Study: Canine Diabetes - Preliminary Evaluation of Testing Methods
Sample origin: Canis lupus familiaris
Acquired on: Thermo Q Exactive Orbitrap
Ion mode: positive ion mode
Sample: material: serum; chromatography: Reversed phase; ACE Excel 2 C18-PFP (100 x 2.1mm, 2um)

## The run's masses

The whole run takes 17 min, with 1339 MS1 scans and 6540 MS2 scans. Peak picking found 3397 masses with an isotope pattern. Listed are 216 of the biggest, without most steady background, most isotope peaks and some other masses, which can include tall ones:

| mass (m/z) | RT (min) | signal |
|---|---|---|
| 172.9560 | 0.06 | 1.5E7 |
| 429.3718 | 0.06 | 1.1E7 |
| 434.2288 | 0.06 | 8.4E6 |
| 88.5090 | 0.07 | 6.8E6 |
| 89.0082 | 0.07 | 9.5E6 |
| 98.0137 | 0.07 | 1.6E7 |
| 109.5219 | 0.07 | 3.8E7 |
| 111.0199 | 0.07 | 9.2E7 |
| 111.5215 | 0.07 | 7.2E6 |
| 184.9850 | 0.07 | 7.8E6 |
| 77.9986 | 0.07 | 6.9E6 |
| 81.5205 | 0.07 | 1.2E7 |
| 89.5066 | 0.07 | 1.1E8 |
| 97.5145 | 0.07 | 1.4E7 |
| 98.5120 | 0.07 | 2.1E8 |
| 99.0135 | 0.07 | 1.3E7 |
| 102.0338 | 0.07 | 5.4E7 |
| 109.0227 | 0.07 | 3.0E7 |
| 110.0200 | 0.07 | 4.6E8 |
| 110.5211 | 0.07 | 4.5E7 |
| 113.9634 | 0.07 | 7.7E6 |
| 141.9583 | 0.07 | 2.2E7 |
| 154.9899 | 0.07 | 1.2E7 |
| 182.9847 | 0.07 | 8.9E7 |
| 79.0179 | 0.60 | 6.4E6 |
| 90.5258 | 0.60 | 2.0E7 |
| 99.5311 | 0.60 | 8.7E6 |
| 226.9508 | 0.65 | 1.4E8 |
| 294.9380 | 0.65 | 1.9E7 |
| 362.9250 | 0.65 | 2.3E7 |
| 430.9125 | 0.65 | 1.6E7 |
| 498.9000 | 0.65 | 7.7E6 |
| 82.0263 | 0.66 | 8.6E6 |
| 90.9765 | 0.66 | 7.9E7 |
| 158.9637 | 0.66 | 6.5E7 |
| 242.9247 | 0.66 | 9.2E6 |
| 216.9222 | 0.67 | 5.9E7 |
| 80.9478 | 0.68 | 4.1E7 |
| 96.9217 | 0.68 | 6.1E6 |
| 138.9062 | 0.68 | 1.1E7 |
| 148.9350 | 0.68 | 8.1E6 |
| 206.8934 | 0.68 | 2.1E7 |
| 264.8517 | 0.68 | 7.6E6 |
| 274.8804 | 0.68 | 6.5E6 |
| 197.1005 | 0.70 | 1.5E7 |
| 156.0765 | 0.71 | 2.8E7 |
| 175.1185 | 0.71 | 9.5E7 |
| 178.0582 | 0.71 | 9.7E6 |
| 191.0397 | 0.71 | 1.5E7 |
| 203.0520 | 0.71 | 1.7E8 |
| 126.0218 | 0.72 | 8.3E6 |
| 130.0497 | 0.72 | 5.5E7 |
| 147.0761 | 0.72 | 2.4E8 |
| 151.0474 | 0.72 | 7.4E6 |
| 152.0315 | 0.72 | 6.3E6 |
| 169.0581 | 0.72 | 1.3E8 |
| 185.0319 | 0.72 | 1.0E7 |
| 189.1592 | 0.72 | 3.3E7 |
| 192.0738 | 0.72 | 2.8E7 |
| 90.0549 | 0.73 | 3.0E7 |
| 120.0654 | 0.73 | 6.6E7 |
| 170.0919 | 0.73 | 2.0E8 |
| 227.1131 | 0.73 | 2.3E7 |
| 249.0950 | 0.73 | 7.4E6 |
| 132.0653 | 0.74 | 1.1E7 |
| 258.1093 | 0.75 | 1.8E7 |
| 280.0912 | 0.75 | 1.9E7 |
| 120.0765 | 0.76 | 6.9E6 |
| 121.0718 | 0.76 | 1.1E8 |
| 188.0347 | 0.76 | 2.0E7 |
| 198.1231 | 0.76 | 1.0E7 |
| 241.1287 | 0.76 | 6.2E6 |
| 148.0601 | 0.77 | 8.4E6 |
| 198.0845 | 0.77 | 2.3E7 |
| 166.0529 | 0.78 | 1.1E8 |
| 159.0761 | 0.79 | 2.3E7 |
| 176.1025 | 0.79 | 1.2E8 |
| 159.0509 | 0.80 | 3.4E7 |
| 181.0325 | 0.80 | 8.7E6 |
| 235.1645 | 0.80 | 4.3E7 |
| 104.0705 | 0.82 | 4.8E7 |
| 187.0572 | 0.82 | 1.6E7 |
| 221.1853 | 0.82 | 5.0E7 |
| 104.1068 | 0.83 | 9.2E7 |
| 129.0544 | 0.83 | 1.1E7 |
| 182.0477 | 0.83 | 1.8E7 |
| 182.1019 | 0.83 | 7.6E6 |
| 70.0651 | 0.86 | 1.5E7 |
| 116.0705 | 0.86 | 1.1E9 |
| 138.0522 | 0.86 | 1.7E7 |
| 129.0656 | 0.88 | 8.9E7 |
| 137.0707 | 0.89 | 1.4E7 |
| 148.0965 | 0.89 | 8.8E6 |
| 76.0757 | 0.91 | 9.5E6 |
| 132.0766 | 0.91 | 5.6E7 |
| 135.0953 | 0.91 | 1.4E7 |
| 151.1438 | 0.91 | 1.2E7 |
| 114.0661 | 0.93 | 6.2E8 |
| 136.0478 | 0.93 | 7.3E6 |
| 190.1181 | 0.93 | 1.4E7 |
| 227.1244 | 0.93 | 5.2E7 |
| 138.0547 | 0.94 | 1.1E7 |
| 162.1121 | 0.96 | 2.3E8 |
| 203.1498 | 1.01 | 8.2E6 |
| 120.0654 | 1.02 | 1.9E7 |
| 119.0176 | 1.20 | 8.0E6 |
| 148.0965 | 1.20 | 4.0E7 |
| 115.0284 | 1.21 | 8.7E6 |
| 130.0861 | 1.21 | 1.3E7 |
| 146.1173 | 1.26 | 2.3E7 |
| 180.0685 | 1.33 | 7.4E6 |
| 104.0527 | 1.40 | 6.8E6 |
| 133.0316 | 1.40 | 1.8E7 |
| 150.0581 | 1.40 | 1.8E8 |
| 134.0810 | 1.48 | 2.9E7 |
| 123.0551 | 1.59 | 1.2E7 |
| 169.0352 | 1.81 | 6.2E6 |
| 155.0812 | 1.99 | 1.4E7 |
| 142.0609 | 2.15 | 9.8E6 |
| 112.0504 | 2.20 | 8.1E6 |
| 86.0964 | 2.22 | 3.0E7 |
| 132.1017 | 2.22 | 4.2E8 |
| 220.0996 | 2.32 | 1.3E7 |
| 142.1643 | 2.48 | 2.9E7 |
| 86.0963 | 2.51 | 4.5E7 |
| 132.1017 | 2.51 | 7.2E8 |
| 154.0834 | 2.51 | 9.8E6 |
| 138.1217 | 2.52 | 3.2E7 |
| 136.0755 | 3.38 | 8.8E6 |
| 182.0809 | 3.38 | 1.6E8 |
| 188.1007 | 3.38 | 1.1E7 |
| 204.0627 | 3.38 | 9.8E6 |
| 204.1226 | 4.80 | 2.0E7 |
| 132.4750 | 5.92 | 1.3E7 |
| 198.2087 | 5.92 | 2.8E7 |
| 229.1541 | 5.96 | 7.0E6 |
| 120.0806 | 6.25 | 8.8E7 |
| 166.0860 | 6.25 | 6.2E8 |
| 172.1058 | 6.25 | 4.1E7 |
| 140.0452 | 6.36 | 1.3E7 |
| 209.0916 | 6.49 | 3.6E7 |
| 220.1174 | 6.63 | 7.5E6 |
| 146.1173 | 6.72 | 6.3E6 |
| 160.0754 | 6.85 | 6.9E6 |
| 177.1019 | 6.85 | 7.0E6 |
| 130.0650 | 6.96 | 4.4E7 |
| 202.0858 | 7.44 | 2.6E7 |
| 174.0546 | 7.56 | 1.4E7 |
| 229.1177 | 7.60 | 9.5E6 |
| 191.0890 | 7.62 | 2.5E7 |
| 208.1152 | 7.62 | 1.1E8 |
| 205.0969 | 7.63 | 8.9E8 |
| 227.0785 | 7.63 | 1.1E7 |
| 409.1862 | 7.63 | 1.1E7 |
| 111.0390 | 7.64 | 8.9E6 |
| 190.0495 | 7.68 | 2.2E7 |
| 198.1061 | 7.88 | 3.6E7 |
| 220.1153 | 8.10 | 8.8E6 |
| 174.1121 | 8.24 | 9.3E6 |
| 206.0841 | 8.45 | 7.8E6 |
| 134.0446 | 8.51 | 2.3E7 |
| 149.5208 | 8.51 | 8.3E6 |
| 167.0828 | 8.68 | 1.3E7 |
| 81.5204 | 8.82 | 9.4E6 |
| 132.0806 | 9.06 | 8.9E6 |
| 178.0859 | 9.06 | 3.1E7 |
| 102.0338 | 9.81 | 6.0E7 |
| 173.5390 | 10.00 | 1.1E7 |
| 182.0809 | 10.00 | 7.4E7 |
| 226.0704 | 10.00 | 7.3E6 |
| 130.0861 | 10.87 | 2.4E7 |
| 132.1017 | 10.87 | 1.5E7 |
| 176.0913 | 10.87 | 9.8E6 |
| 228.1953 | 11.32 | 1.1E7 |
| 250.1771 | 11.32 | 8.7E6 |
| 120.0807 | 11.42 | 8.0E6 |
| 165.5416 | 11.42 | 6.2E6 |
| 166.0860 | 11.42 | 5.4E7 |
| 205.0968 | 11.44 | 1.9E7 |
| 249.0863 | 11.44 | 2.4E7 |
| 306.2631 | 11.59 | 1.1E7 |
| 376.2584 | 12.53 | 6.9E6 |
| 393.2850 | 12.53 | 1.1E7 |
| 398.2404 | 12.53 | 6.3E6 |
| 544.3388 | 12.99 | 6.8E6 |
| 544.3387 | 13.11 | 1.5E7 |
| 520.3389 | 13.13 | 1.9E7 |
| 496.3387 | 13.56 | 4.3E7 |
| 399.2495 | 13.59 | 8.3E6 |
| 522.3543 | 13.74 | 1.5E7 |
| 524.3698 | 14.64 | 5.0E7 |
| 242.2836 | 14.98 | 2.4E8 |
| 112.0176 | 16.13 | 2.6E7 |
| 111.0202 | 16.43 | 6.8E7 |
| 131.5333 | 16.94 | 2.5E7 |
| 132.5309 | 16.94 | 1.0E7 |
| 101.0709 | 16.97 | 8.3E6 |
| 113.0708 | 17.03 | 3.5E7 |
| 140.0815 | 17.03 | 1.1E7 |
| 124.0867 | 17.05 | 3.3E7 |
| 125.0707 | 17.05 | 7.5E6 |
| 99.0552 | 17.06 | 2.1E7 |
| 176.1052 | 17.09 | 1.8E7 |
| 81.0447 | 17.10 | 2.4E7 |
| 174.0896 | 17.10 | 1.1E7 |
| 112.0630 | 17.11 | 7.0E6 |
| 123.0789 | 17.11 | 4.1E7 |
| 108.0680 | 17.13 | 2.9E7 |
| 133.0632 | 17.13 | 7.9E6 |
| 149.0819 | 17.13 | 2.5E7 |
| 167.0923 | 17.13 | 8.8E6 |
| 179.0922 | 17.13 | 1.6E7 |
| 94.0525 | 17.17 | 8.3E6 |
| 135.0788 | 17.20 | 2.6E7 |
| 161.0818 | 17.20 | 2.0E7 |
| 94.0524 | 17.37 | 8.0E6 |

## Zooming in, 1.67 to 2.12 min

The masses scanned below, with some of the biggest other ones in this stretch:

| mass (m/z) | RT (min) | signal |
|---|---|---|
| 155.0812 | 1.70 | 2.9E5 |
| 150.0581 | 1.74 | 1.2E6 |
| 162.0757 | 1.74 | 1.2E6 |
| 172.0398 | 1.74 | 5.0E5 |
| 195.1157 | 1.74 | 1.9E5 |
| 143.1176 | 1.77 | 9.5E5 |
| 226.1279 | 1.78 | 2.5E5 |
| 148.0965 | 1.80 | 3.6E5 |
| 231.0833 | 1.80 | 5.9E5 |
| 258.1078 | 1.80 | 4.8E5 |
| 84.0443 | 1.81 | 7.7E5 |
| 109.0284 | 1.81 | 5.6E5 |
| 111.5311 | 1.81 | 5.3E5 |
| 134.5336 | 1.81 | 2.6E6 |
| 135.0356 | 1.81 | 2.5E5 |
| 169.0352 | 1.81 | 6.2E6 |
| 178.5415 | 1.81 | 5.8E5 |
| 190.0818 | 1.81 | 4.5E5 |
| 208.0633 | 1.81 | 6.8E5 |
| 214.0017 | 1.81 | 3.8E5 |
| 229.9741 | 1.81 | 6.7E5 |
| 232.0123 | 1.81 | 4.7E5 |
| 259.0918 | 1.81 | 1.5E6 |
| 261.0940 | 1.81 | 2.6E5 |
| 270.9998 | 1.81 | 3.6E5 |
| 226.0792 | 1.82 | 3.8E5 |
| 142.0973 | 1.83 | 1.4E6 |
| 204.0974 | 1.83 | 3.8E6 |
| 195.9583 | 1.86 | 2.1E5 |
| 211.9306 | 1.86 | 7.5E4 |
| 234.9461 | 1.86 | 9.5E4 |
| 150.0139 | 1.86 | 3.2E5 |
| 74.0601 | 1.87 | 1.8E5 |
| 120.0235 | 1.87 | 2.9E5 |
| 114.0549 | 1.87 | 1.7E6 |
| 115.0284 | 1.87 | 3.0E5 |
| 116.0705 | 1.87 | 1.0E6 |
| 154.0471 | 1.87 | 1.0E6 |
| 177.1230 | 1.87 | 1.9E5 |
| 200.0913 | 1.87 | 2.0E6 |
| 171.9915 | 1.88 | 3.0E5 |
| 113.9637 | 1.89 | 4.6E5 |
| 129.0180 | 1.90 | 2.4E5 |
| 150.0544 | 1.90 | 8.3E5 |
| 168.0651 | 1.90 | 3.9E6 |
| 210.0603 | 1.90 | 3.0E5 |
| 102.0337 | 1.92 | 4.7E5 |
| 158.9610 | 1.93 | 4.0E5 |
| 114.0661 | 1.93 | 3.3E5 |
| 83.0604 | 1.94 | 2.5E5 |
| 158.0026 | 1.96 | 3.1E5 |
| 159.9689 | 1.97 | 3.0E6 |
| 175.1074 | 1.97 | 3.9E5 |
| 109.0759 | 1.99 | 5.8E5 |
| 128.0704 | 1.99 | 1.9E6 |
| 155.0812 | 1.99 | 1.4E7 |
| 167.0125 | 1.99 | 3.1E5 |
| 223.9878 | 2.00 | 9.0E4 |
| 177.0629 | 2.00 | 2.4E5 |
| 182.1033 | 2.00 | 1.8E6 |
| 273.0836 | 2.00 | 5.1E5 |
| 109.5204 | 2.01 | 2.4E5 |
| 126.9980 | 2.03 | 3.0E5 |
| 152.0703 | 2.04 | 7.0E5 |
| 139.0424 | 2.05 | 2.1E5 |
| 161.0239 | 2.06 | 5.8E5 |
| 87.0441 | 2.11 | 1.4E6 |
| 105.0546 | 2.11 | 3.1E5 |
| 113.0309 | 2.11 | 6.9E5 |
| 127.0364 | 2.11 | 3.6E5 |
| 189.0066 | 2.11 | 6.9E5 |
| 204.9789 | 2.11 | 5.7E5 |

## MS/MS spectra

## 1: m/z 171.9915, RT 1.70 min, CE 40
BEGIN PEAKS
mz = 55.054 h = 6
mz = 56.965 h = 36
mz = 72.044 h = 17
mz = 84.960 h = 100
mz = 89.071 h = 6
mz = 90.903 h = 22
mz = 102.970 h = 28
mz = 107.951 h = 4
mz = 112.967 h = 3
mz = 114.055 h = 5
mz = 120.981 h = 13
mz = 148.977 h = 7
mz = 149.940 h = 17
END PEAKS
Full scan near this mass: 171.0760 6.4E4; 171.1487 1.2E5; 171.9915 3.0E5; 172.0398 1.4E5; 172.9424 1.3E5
Likely inorganic or metal-containing ion. Estimated probability 0.80.

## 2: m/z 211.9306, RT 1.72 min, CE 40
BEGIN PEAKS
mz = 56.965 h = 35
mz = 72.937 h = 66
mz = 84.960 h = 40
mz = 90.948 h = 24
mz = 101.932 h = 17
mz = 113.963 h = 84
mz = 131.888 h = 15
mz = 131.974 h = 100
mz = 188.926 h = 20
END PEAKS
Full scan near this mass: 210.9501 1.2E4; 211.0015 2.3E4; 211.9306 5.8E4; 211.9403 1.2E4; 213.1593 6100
Likely inorganic or metal-containing ion. Estimated probability 0.80.

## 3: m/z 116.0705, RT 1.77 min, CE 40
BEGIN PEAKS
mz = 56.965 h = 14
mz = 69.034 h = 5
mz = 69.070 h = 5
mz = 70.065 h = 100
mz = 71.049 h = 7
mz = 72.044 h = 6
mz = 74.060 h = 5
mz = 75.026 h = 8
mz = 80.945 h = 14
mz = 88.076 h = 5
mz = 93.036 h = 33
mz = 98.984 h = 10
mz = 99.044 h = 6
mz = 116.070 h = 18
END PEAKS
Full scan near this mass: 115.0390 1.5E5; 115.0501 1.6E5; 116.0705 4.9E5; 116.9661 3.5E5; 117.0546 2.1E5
Best ion formula, uncertain: C5H10NO2+. Estimated probability 0.66.
Fragment ions: 116.070 C5H10NO2+ precursor; 99.044 C5H7O2+ (loss of NH3); 88.076 C4H10NO+ (loss of CO); 74.060 C3H8NO+ (loss of C2H2O); 72.044 C3H6NO+ (loss of C2H4O); 71.049 C4H7O+ (loss of CH3NO); 70.065 C4H8N+ (loss of CH2O2); 69.034 C4H5O+ (loss of CH5NO)

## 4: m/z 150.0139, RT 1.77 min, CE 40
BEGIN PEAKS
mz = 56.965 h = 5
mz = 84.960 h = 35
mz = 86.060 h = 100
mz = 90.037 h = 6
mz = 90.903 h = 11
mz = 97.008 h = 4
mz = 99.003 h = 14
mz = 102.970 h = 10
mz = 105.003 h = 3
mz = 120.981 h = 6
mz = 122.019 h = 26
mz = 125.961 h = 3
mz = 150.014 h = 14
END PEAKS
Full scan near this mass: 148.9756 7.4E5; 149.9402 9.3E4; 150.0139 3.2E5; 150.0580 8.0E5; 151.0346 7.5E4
Likely inorganic or metal-containing ion. A better scan would help confirm this. Estimated probability 0.78. The spectrum may be mixed.

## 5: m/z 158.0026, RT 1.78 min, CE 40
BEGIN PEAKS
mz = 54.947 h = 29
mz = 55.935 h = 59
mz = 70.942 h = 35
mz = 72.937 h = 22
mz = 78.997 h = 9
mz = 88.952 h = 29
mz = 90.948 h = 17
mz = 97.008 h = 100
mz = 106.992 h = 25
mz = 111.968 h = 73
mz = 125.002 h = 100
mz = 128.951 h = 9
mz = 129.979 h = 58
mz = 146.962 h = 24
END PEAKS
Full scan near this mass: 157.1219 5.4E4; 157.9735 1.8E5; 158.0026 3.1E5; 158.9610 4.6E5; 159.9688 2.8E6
Likely inorganic or metal-containing ion. A better scan would help confirm this. Estimated probability 0.78. The spectrum may be mixed.

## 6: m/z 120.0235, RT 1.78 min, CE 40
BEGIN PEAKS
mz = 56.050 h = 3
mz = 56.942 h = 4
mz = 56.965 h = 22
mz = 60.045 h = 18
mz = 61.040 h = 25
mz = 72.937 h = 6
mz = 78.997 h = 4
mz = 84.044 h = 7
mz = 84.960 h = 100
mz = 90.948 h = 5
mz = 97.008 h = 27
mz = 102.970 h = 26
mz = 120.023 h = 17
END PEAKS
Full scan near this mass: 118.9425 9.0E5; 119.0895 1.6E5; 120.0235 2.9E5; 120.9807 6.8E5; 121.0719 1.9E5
Likely inorganic or metal-containing ion. Estimated probability 0.80. The spectrum may be mixed.

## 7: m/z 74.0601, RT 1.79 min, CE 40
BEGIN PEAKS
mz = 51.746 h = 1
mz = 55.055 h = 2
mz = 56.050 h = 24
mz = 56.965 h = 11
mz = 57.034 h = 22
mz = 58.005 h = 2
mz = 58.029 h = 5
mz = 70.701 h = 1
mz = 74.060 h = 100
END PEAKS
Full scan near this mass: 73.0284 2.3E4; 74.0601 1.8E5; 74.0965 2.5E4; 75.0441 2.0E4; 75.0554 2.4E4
Ion C3H8NO+, likely [M+H]+ of C3H7NO; structure open. Estimated probability 0.98.
Fragment ions: 74.060 C3H8NO+ precursor; 58.029 C2H4NO+ (loss of CH4); 57.034 C3H5O+ (loss of NH3); 56.050 C3H6N+ (loss of H2O)
Possible structures for C3H7NO [M+H]+ (probability): Aminoacetone, CC(=O)CN 0.26; Propanamide, CCC(N)=O 0.04; 3-Aminopropanal, NCCC=O 0.03; not listed 0.67

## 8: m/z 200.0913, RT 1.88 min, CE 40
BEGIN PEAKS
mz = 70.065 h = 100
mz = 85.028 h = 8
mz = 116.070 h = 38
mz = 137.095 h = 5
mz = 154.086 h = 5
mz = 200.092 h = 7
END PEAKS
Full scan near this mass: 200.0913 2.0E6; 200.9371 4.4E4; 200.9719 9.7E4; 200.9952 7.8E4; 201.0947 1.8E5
Ion C9H14NO4+, likely [M+H]+ of C9H13NO4; structure open. Estimated probability 0.98.
Fragment ions: 200.092 C9H14NO4+ precursor; 154.086 C8H12NO2+ (loss of CH2O2); 116.070 C5H10NO2+ (loss of C4H4O2); 85.028 C4H5O2+ (loss of C5H9NO2); 70.065 C4H8N+ (loss of C5H6O4)
Possible structures for C9H13NO4 [M+H]+ (probability): 1-(4-oxobutanoyl)pyrrolidine-2-carboxylic acid, O=CCCC(=O)N1CCCC1C(=O)O 0.18; 1-(3-oxobutanoyl)pyrrolidine-2-carboxylic acid, CC(=O)CC(=O)N1CCCC1C(=O)O (in silico) 0.03; not listed 0.79

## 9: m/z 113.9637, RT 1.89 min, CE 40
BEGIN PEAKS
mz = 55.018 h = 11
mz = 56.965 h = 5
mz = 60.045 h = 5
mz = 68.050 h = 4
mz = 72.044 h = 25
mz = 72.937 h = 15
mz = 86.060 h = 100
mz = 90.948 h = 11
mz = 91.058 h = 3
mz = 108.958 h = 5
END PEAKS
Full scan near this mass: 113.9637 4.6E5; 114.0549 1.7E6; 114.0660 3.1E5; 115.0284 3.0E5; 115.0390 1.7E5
Likely iron adduct ion: FeC2H4NO+. A better scan would help confirm this. Estimated probability 0.95. The spectrum may be mixed.

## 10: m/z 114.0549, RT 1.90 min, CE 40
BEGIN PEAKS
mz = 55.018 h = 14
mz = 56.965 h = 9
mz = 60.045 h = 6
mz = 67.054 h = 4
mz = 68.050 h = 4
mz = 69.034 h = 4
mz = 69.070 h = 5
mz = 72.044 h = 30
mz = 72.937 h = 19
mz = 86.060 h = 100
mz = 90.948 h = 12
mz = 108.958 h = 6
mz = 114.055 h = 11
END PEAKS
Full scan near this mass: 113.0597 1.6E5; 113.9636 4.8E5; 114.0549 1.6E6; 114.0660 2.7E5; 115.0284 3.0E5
Composition C5H8NO2+; not identified further. Estimated probability 1.00.
Fragment ions: 114.055 C5H8NO2+ precursor; 86.060 C4H8NO+ (loss of CO); 72.044 C3H6NO+ (loss of C2H2O); 68.050 C4H6N+ (loss of CH2O2); 60.045 C2H6NO+ (loss of C3H2O); 55.018 C3H3O+ (loss of C2H5NO)

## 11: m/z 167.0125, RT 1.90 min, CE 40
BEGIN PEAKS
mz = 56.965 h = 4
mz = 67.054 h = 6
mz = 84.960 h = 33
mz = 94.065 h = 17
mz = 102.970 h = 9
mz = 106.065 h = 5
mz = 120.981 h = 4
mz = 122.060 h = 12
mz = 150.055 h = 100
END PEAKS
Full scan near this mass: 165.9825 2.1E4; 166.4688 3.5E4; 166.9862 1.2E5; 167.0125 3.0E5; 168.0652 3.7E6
Not annotated.

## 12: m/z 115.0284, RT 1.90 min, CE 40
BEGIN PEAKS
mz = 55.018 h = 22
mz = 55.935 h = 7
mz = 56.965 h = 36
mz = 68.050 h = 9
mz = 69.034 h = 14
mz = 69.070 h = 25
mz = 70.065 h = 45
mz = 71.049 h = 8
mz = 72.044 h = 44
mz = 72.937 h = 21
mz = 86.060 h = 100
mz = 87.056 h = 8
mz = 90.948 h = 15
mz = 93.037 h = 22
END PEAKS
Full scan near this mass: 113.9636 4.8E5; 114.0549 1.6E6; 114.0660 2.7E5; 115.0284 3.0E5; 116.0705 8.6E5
Unassigned. The spectrum may be mixed.

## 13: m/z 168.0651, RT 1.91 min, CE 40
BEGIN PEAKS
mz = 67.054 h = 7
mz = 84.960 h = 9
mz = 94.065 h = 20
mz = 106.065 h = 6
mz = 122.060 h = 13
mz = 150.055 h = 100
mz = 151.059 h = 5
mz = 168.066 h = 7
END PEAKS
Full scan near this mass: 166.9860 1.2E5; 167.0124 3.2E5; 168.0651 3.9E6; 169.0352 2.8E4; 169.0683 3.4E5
Ion C8H10NO3+, likely [M+H]+ of C8H9NO3; structure open. Estimated probability 1.00.
Fragment ions: 168.066 C8H10NO3+ precursor; 150.055 C8H8NO2+ (loss of H2O); 122.060 C7H8NO+ (loss of CH2O2); 106.065 C7H8N+ (loss of CH2O3); 94.065 C6H8N+ (loss of C2H2O3); 67.054 C5H7+ (loss of C3H3NO3)
Possible structures for C8H9NO3 [M+H]+ (probability): Pyridoxal, Cc1ncc(CO)c(C=O)c1O 0.15; not listed 0.85

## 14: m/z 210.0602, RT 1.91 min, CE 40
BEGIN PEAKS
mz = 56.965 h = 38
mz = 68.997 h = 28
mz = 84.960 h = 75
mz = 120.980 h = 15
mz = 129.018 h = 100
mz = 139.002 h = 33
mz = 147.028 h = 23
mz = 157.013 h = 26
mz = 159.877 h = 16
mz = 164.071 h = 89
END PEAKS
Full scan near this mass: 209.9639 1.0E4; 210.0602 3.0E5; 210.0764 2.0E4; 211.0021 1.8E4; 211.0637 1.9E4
Likely Citric acid, O=C(O)CC(O)(CC(=O)O)C(=O)O (C6H8O7, [M+NH4]+). Much of the strong signal is not assigned to this ion.

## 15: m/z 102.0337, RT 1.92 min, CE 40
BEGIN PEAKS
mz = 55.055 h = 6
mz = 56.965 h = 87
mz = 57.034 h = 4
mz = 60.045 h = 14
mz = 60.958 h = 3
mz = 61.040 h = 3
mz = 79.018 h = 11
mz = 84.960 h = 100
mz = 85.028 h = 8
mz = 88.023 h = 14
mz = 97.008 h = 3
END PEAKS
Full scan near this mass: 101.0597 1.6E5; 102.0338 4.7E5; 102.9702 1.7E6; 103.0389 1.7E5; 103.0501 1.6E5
No annotation. The spectrum may be mixed.

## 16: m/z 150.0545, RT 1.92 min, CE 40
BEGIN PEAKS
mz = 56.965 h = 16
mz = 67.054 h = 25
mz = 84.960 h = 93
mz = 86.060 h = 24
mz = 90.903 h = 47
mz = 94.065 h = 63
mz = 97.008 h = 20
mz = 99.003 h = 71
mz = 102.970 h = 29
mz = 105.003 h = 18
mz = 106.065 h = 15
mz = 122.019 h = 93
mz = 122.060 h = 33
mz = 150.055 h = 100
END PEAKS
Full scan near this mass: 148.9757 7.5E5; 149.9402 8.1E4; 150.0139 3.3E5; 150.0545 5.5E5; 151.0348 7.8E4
Appears at about the same time as scan 13, which has this ion among its fragments, so it may be a piece broken off in the ion source. Without that clue: Composition C8H8NO2+; not identified further. Much of the strong signal is not assigned to this ion.

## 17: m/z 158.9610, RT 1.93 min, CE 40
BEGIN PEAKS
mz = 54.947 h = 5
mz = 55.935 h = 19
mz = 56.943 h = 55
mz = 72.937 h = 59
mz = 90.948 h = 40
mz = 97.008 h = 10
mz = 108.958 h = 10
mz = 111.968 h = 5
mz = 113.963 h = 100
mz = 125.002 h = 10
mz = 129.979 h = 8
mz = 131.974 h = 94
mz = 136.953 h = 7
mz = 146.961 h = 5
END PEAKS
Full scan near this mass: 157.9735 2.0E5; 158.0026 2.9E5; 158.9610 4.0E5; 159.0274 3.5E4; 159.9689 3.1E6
Likely inorganic or metal-containing ion. Estimated probability 0.80.

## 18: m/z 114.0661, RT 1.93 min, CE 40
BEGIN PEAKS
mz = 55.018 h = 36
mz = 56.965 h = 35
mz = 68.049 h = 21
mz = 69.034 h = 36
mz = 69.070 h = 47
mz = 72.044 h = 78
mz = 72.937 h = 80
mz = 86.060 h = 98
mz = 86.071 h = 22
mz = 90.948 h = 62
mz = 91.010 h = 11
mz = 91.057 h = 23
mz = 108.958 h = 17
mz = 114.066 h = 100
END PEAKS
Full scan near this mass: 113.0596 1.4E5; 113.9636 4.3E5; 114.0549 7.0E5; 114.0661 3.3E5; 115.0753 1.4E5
Ion C4H8N3O+, likely [M+H]+ of C4H7N3O; structure open. The spectrum may be mixed.

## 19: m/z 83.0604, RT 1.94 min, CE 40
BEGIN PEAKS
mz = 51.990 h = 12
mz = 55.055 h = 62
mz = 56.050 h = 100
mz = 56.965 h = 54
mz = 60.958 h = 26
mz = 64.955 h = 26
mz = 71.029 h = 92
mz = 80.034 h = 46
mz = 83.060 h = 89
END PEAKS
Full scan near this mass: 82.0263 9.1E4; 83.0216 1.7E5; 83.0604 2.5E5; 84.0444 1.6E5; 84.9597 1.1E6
Composition C4H7N2+; not identified further. A better scan would help confirm this. The spectrum may be mixed.

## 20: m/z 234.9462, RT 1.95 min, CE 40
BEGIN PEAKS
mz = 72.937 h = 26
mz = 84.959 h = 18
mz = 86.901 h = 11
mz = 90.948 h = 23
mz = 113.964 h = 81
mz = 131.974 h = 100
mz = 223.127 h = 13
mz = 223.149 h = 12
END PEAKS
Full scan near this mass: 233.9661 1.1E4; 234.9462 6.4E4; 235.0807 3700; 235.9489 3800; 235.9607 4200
Likely inorganic or metal-containing ion. Estimated probability 0.80.

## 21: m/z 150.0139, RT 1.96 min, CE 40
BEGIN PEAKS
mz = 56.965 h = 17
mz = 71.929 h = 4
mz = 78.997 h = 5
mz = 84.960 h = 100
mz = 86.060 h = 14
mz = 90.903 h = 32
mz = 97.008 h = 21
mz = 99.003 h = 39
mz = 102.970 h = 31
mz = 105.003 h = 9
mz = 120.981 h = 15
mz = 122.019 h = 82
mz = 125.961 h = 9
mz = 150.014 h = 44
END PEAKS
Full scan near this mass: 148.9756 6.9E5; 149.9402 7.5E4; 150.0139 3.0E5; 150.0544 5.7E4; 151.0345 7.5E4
Likely inorganic or metal-containing ion. Estimated probability 0.80.

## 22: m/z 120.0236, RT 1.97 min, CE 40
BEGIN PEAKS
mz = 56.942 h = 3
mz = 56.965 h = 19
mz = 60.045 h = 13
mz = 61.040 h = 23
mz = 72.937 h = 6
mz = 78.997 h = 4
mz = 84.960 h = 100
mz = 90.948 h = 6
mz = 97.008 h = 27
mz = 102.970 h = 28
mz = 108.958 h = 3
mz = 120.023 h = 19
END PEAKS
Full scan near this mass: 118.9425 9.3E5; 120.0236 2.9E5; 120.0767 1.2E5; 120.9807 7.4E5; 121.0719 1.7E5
Likely inorganic or metal-containing ion. Estimated probability 0.80.

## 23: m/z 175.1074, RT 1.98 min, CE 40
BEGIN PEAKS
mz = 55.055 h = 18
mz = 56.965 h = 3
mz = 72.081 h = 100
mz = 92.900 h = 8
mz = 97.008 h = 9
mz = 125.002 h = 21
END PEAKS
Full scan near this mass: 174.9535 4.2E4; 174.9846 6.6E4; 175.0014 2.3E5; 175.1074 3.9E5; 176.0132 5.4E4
Ion C7H15N2O3+, likely [M+H]+ of C7H14N2O3; structure open. Estimated probability 0.96.
Fragment ions: 72.081 C4H10N+ (loss of C3H5NO3); 55.055 C4H7+ (loss of C3H8N2O3)
Possible structures for C7H14N2O3 [M+H]+ (probability): Gly-Val, CC(C)C(NC(=O)CN)C(=O)O 0.07; val-gly, CC(C)C(N)C(=O)NCC(=O)O 0.06; not listed 0.87

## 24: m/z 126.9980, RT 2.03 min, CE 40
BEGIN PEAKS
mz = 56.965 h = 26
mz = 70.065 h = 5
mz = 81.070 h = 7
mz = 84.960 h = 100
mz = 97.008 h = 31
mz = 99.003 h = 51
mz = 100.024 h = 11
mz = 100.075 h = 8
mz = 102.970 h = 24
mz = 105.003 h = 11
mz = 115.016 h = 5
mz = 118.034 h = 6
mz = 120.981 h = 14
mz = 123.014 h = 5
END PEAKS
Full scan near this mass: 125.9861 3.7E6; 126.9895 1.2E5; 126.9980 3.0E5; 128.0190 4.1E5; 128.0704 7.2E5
Precursor loses CO to 99.003. The spectrum may be mixed.

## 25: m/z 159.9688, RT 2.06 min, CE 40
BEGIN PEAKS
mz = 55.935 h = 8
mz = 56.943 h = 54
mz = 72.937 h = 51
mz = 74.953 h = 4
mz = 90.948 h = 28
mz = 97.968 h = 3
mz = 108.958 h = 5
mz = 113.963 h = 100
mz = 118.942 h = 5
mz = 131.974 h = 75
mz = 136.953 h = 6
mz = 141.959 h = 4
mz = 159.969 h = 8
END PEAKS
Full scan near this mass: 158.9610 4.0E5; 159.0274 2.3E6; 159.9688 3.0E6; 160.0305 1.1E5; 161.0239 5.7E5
Likely inorganic or metal-containing ion. Estimated probability 0.80.

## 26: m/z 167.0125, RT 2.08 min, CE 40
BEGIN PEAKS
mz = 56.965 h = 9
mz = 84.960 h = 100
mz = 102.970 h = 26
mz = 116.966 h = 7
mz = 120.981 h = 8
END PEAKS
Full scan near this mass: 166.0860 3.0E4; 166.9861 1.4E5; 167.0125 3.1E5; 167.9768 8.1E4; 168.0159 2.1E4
Likely calcium adduct ion: CaC5H7N2O2+. Estimated probability 0.75.

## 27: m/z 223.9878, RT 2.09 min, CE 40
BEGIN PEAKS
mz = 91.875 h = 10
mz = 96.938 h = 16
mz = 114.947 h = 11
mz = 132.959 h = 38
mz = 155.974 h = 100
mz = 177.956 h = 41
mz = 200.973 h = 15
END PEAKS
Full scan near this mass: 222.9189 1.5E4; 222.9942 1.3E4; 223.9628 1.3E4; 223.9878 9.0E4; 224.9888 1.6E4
Likely inorganic or metal-containing ion. Estimated probability 0.80.

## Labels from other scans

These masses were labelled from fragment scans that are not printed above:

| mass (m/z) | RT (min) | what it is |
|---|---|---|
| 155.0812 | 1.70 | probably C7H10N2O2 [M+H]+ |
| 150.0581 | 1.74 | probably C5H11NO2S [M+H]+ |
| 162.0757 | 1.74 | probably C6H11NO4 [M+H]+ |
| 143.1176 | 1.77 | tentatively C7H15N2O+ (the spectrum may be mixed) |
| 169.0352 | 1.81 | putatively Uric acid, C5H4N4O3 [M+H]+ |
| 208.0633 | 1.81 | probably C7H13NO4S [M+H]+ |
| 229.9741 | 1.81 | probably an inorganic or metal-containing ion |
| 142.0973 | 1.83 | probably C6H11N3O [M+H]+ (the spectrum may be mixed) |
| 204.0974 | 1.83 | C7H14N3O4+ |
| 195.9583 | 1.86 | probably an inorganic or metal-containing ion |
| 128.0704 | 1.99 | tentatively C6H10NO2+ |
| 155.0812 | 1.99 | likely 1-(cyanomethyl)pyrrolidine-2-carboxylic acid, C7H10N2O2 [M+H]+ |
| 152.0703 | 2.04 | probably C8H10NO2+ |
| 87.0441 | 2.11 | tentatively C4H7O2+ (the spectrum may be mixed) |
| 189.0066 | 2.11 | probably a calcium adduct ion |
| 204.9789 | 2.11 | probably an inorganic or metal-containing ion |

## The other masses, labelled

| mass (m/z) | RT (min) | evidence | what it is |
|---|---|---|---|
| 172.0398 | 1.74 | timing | probably [M+Na]+ of the molecule that gives 150.0581 (C5H11NO2S) |
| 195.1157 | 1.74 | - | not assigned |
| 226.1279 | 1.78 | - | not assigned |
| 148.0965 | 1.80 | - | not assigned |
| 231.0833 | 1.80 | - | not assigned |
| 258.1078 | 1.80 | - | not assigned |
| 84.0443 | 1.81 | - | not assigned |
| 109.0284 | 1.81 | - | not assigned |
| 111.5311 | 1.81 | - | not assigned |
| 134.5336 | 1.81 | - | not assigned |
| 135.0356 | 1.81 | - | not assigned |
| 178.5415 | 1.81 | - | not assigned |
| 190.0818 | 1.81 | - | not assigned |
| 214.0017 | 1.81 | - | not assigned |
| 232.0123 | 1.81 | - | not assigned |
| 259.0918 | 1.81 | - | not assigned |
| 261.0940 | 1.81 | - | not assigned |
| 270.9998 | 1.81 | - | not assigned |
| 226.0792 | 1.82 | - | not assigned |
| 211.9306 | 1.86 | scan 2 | probably an inorganic or metal-containing ion |
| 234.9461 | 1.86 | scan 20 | probably an inorganic or metal-containing ion |
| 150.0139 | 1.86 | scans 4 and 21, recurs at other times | probably an inorganic or metal-containing ion (perhaps background, or a peak's tail) |
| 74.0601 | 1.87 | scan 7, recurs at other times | probably C3H7NO [M+H]+ (perhaps background, or a peak's tail) |
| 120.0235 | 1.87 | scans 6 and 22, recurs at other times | probably an inorganic or metal-containing ion (perhaps background, or a peak's tail) |
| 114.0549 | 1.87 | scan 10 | C5H8NO2+ |
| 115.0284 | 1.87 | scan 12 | not assigned |
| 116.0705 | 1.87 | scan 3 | tentatively C5H10NO2+ |
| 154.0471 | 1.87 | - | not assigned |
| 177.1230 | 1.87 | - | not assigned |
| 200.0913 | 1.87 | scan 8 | probably C9H13NO4 [M+H]+ |
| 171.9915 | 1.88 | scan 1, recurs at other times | probably an inorganic or metal-containing ion (perhaps background, or a peak's tail) |
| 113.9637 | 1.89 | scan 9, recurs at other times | probably an iron adduct ion (perhaps background, or a peak's tail) |
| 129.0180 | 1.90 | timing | probably an in-source fragment of the molecule that gives 210.0603 (likely Citric acid) |
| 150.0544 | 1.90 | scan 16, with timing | C8H8NO2+, probably an in-source fragment of the molecule that gives 168.0651 (C8H9NO3) |
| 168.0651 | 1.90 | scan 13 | probably C8H9NO3 [M+H]+ |
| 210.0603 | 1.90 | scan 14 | likely Citric acid, C6H8O7 [M+NH4]+ (the spectrum may be mixed) |
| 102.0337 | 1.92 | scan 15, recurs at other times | not assigned (perhaps background, or a peak's tail) |
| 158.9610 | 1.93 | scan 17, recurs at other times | probably an inorganic or metal-containing ion (perhaps background, or a peak's tail) |
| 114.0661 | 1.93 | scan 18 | probably C4H7N3O [M+H]+ (the spectrum may be mixed) |
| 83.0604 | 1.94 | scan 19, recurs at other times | probably C4H7N2+ (the spectrum may be mixed) (perhaps background, or a peak's tail) |
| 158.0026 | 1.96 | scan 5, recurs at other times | probably an inorganic or metal-containing ion (perhaps background, or a peak's tail) |
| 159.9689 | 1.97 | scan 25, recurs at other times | probably an inorganic or metal-containing ion (perhaps background, or a peak's tail) |
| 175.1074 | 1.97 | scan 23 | probably C7H14N2O3 [M+H]+ |
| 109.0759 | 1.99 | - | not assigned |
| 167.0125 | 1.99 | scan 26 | probably a calcium adduct ion |
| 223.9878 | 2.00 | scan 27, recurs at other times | probably an inorganic or metal-containing ion (perhaps background, or a peak's tail) |
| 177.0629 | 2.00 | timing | probably [M+Na]+ of the molecule that gives 155.0812 (likely 1-(cyanomethyl)pyrrolidine-2-carboxylic acid) |
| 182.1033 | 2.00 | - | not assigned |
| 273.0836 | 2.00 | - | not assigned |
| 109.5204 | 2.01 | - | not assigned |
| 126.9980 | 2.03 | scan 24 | not assigned |
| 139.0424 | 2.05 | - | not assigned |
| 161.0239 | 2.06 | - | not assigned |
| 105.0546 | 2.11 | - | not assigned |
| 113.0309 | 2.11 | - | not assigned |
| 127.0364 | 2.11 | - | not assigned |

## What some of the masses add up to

- At 1.74 min, 2 masses probably come from one molecule, C5H11NO2S: 150.0581 [M+H]+ and 172.0398 [M+Na]+.
- At 1.90 min, 2 masses probably come from one molecule, likely Citric acid (C6H8O7): 210.0603 [M+NH4]+ and 129.0180 fragment.
- At 1.90 min, 2 masses probably come from one molecule, C8H9NO3: 168.0651 [M+H]+ and 150.0544 fragment.
- At 1.99 min, 2 masses probably come from one molecule, likely 1-(cyanomethyl)pyrrolidine-2-carboxylic acid (C7H10N2O2): 155.0812 [M+H]+ and 177.0629 [M+Na]+.